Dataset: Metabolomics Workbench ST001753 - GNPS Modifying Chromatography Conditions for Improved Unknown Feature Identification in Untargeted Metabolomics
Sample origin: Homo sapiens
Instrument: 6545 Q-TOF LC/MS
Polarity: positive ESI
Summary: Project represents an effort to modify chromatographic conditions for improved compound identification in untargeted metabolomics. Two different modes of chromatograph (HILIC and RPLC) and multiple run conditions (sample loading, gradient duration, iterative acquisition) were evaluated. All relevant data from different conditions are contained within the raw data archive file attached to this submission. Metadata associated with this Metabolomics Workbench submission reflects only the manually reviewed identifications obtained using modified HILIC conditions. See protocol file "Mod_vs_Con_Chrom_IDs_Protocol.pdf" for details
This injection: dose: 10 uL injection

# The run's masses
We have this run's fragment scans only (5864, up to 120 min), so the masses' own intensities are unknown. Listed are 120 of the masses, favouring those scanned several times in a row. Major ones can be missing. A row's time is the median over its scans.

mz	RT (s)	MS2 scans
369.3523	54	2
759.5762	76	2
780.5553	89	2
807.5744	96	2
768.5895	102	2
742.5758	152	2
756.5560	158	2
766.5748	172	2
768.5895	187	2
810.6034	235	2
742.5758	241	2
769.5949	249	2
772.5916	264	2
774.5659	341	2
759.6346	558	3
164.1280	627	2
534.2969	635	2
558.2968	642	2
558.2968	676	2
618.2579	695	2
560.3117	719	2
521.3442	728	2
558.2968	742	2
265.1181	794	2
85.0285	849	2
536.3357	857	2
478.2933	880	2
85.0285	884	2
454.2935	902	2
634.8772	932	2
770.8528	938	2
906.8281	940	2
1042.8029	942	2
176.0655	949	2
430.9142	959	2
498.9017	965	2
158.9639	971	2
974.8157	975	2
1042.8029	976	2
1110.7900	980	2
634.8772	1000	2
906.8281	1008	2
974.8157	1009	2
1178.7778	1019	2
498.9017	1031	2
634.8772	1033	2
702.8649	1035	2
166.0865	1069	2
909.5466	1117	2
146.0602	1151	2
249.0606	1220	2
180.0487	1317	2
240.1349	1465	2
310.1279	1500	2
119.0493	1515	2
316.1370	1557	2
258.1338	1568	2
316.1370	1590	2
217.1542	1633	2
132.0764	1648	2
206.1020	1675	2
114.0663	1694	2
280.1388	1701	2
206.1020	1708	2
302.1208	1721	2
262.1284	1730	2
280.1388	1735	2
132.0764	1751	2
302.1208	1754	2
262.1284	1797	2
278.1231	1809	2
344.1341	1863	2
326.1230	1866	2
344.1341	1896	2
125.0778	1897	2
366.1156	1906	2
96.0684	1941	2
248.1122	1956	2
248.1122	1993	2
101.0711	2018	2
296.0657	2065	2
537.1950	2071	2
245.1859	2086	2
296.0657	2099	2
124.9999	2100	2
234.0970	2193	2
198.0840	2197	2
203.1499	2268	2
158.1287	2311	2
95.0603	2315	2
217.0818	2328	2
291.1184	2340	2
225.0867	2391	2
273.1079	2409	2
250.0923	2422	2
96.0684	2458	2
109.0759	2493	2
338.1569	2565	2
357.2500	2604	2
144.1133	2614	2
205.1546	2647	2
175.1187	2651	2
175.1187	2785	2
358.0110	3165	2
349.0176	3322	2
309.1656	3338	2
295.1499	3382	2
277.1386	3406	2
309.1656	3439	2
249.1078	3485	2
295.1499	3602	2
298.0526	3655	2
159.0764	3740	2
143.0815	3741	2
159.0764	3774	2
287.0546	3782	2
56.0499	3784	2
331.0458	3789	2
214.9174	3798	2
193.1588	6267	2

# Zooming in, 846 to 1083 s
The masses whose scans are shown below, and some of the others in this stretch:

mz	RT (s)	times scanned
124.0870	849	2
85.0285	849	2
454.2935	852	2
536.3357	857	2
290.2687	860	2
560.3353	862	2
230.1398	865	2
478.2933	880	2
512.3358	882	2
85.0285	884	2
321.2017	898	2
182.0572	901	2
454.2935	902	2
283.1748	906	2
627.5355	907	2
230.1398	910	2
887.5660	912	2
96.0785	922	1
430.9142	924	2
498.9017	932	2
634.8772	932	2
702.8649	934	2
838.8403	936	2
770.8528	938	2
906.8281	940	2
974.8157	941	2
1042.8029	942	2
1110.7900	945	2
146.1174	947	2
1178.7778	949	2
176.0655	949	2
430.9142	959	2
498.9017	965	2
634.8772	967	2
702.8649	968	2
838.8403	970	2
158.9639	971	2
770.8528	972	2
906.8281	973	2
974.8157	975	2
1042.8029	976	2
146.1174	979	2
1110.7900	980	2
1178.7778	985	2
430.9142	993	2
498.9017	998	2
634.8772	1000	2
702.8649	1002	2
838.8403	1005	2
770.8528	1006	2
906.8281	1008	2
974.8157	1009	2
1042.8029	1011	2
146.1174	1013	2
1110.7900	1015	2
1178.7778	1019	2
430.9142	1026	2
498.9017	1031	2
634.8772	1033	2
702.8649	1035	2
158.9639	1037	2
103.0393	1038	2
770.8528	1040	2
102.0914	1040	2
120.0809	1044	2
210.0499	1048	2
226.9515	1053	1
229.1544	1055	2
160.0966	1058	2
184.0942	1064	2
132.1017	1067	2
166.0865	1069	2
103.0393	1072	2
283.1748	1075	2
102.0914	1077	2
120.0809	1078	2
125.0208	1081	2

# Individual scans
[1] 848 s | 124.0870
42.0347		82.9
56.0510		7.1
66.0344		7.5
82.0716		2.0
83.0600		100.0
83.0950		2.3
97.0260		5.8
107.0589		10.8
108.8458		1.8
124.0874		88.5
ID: Ion formula C6H10N3+; adduct and structure open. Likely class: Organonitrogen compounds. This scan alone may not settle the call.

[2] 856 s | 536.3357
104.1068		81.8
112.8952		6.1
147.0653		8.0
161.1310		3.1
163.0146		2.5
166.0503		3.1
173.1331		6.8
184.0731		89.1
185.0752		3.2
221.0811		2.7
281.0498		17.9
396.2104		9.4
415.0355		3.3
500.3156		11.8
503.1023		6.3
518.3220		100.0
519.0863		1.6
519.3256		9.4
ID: Losses from the precursor: H2O to 518.3220, 2 H2O to 500.3156. C26H51NO8P+; most likely C26H50NO8P as [M+H]+. No structure assigned. Likely class: Glycerophospholipids.

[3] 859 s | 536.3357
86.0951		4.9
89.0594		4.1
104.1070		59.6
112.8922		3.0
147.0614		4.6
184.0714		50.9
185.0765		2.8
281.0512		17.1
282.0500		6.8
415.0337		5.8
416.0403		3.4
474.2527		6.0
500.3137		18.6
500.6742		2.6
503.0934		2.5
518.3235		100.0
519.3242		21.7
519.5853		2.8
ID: Losses from the precursor: H2O to 518.3235, 2 H2O to 500.3137. Small ions: 104.1070 C5H14NO+. Tentative formulas, best first: C28H46N3O7+, score 0.10. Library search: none.

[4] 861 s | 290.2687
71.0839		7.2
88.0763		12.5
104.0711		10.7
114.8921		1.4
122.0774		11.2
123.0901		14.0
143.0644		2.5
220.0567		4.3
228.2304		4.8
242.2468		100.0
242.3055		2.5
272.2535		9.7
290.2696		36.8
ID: Tentatively N,N-bis(2-hydroxyethyl)dodecan-1-amine oxide, CCCCCCCCCCCC[N+]([O-])(CCO)CCO or a related isomer (C16H35NO3, [M+H]+). Likely class: Organonitrogen compounds. This scan alone may not settle the call.

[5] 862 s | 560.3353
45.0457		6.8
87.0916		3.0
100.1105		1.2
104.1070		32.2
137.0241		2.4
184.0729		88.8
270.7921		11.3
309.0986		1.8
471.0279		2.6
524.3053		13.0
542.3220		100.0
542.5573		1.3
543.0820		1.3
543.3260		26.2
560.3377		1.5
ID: Losses from the precursor: H2O to 542.3220. Likely the lipid LPC 20:4;O (C28H50NO8P, [M+H]+).

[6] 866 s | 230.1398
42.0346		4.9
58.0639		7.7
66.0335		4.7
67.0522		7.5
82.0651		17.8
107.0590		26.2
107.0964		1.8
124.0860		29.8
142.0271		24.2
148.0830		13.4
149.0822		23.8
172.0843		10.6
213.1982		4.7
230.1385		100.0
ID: Ion formula probably C12H16N5+. This scan alone may not settle the call.

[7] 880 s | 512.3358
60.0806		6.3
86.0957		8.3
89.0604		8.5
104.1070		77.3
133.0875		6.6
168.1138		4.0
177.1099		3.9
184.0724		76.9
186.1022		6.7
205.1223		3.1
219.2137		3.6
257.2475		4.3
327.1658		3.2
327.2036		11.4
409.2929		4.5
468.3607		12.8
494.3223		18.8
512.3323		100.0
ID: Losses from the precursor: H2O to 494.3223. Tentatively the lipid LPC 16:0;O (C24H50NO8P, [M+H]+).

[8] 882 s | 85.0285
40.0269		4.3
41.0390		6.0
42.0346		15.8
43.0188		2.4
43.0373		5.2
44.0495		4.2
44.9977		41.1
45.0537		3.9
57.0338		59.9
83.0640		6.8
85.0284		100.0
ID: Losses from the precursor: CO to 57.0338. Ion formula probably C4H5O2+. Possibly formed in the source.

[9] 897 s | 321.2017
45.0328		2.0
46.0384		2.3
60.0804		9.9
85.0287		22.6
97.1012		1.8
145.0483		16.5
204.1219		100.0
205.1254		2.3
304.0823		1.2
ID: Ion formula probably C14H29N2O6+.

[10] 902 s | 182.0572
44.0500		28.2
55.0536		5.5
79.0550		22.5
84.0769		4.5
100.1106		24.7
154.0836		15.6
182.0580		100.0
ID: Small ions: 79.0550 C6H7+, 55.0536 C4H7+, 44.0500 C2H6N+. Formula: undetermined. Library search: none.

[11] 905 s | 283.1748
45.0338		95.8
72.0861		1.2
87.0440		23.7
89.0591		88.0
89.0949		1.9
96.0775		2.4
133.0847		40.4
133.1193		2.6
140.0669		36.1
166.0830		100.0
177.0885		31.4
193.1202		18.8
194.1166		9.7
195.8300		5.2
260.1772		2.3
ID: Ion formula probably C12H27O7+. Possibly formed in the source.

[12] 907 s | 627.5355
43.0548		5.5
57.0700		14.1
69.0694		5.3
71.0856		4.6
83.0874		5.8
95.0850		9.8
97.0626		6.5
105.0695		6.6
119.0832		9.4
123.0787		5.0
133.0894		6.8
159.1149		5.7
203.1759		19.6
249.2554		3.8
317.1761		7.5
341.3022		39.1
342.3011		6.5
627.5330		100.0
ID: Small ions: 105.0695 C8H9+, 95.0850 C7H11+, 69.0694 C5H9+, 57.0700 C4H9+, 43.0548 C3H7+. Formula: undetermined. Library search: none.

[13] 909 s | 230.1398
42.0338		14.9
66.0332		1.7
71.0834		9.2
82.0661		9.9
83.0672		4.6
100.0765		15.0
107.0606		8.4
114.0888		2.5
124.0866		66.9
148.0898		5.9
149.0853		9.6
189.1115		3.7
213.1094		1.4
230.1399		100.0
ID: Ion formula C12H16N5+; adduct and structure open. Likely class: Diazines. This scan alone may not settle the call.

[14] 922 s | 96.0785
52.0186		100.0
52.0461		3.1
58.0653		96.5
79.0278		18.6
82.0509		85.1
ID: Ion formula probably C4H11NNa+.

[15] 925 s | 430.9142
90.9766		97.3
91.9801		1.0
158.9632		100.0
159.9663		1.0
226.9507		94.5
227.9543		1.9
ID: Reads as salt cluster ion.

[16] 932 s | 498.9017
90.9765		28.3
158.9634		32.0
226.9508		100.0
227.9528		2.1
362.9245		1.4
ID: Reads as salt cluster ion.

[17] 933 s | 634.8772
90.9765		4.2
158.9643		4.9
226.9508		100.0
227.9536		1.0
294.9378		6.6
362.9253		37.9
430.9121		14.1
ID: Reads as salt cluster ion.

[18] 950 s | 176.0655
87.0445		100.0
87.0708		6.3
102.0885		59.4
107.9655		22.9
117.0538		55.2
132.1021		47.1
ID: Small ions: 117.0538 C5H9O3+. Formula: undetermined. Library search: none.

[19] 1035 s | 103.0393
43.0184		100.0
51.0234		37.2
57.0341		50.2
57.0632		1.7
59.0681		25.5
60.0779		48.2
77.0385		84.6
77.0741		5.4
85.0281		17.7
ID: Losses from the precursor: H2O to 85.0281, CH2O2 to 57.0341, C2H4O2 to 43.0184. Tentatively Acetoacetic acid, CC(=O)CC(=O)O (C4H6O3, [M+H]+).

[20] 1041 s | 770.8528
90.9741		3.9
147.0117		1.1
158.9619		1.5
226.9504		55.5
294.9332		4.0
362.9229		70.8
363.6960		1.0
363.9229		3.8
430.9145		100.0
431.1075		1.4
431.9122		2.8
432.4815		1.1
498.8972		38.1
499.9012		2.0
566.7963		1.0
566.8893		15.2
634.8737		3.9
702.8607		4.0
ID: Reads as salt cluster ion.

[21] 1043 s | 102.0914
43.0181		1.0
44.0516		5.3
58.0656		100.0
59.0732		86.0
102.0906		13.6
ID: [M]+ of C5H12NO; probably Glycine betaine aldehyde, C[N+](C)(C)CC=O or a near isomer.
Possible structures for C5H12NO [M]+ (probability):
- Glycine betaine aldehyde, C[N+](C)(C)CC=O: 47%
- none of these: 53%

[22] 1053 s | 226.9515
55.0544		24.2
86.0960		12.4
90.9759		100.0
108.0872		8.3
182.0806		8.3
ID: Formula: undetermined. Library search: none.

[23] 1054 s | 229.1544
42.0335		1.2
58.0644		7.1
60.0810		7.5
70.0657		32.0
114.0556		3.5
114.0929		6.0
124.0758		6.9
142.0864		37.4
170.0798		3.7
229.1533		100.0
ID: Likely Tmap, CC(C(=O)N1CCCC1C(=O)[O-])[N+](C)(C)C (C11H21N2O3, [M]+). Likely class: Carboxylic acids and derivatives.
Possible structures for C11H20N2O3 [M]+ (probability):
- Tmap, CC(C(=O)N1CCCC1C(=O)[O-])[N+](C)(C)C: 70%
- none of these: 30%

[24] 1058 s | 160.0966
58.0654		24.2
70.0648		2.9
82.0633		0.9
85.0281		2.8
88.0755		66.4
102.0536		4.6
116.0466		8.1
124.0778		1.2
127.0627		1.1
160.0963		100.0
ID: Likely Betonicine, C[N+]1(C)CC(O)CC1C(=O)[O-] (C7H13NO3, [M+H]+).
Possible structures (probability):
- Betonicine, C[N+]1(C)CC(O)CC1C(=O)[O-] as [M+H]+: 84%
- 4-methyl-1,4-oxazepane-6-carboxylic acid, CN1CCOCC(C(=O)O)C1 as [M+H]+: 5%
- 4-hydroxy-1,1-dimethyl-3-pyrrolidin-1-iumcarboxylic acid, C[N+]1(C)CC(O)C(C(=O)O)C1 as [M]+: 4%
- none of these: 7%

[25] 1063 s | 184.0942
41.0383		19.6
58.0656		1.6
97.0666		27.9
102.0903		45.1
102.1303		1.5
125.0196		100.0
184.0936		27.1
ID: Losses from the precursor: C3H9N to 125.0196. Ion formula probably C7H15NNaO3+. This scan alone may not settle the call.

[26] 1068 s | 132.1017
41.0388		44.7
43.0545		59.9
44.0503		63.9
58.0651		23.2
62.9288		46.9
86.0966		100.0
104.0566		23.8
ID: Losses from the precursor: CH2O2 to 86.0966, C3H9NO2 to 41.0388. Tentatively Leucine, CC(C)CC(N)C(=O)O or a related isomer (C6H13NO2, [M+H]+). Likely class: Carboxylic acids and derivatives.

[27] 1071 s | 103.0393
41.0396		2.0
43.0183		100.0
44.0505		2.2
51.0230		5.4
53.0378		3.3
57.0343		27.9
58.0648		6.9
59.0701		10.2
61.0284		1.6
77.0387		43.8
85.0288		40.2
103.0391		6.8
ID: Losses from the precursor: H2O to 85.0288, CH2O2 to 57.0343, C2H4O2 to 43.0183. Tentatively Acetoacetic acid, CC(=O)CC(=O)O (C4H6O3, [M+H]+).
Possible structures for C4H6O3 [M+H]+ (probability):
- Acetoacetic acid, CC(=O)CC(=O)O: 60%
- none of these: 40%

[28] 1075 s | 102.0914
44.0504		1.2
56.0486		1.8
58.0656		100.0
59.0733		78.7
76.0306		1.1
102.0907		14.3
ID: [M]+ of C5H12NO; probably Glycine betaine aldehyde, C[N+](C)(C)CC=O or a near isomer.
Possible structures for C5H12NO [M]+ (probability):
- Glycine betaine aldehyde, C[N+](C)(C)CC=O: 46%
- none of these: 54%

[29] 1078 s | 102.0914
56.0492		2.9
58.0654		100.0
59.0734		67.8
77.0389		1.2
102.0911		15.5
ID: [M]+ of C5H12NO; probably Glycine betaine aldehyde, C[N+](C)(C)CC=O or a near isomer.
Possible structures for C5H12NO [M]+ (probability):
- Glycine betaine aldehyde, C[N+](C)(C)CC=O: 47%
- none of these: 53%

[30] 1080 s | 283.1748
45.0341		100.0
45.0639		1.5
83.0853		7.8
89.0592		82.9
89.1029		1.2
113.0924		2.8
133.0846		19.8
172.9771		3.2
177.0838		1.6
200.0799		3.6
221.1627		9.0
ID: Tentatively Hexaethylene glycol, OCCOCCOCCOCCOCCOCCO (C12H26O7, [M+H]+). Likely class: Organooxygen compounds.
Possible structures for C12H26O7 [M+H]+ (probability):
- Hexaethylene glycol, OCCOCCOCCOCCOCCOCCO: 69%
- none of these: 31%

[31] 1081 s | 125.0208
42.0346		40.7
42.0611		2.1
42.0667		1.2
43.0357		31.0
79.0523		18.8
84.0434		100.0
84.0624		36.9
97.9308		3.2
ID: Ion formula probably C4H6NaO3+. Another ion of the same compound would help confirm this. Much of the strong signal is not assigned to this ion.

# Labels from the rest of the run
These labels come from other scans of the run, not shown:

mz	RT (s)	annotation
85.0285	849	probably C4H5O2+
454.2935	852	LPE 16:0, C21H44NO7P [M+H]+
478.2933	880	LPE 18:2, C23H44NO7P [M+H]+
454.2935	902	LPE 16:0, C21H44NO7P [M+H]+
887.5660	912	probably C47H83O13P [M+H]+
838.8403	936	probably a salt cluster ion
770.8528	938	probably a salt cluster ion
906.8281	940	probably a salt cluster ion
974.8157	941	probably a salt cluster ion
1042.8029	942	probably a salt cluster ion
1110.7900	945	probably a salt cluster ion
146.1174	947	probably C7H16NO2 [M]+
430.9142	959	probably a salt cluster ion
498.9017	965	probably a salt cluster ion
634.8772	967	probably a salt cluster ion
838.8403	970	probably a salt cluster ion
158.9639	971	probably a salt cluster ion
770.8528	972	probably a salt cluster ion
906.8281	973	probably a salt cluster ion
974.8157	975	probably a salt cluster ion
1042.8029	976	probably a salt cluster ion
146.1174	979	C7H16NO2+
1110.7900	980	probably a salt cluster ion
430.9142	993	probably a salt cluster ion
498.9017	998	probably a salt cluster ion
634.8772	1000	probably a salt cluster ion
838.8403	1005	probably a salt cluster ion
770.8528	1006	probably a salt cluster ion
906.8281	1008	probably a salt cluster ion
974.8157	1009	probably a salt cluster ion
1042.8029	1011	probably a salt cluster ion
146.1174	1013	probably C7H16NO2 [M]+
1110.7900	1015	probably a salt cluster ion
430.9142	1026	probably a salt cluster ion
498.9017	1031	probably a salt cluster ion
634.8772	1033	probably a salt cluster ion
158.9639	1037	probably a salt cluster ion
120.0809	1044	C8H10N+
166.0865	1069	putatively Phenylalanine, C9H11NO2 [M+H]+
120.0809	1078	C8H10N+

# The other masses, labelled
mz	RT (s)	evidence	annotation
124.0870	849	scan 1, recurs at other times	probably C6H10N3+ (perhaps background, or a peak's tail)
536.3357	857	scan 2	probably C26H50NO8P [M+H]+
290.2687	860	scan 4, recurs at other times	tentatively N,N-bis(2-hydroxyethyl)dodecan-1-amine oxide or an isomer, C16H35NO3 [M+H]+, usually a lab contaminant (perhaps background, or a peak's tail)
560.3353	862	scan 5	likely LPC 20:4;O, C28H50NO8P [M+H]+
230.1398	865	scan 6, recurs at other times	tentatively C12H16N5+ (perhaps background, or a peak's tail)
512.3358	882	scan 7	tentatively LPC 16:0;O, C24H50NO8P [M+H]+
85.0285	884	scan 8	tentatively C4H5O2+
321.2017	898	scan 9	tentatively C14H29N2O6+
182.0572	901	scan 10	unknown
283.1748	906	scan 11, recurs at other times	tentatively C12H27O7+ (perhaps background, or a peak's tail)
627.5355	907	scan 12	unknown
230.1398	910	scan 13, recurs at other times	probably C12H16N5+ (perhaps background, or a peak's tail)
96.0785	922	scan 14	tentatively C4H11NNa+
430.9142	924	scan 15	probably a salt cluster ion
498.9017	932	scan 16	probably a salt cluster ion
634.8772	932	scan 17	probably a salt cluster ion
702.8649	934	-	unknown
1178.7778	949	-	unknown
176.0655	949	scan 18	unknown
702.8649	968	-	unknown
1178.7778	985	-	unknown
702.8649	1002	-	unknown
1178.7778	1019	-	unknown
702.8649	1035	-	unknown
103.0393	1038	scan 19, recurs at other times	tentatively Acetoacetic acid, C4H6O3 [M+H]+ (perhaps background, or a peak's tail)
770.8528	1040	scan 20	probably a salt cluster ion
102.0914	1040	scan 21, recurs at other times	likely Glycine betaine aldehyde or an isomer, C5H12NO [M]+ (perhaps background, or a peak's tail)
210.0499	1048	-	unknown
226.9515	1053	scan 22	unknown
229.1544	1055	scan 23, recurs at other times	likely Tmap, C11H21N2O3 [M]+ (perhaps background, or a peak's tail)
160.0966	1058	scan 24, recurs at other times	likely Betonicine, C7H13NO3 [M+H]+ (perhaps background, or a peak's tail)
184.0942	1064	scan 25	tentatively C7H15NNaO3+
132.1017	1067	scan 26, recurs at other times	tentatively Leucine or an isomer, C6H13NO2 [M+H]+ (perhaps background, or a peak's tail)
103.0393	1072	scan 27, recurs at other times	tentatively Acetoacetic acid, C4H6O3 [M+H]+ (perhaps background, or a peak's tail)
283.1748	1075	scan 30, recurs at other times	tentatively Hexaethylene glycol, C12H26O7 [M+H]+, usually a lab contaminant (perhaps background, or a peak's tail)
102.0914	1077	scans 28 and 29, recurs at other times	likely Glycine betaine aldehyde or an isomer, C5H12NO [M]+ (perhaps background, or a peak's tail)
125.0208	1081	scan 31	tentatively C4H6NaO3+ (the spectrum may be mixed)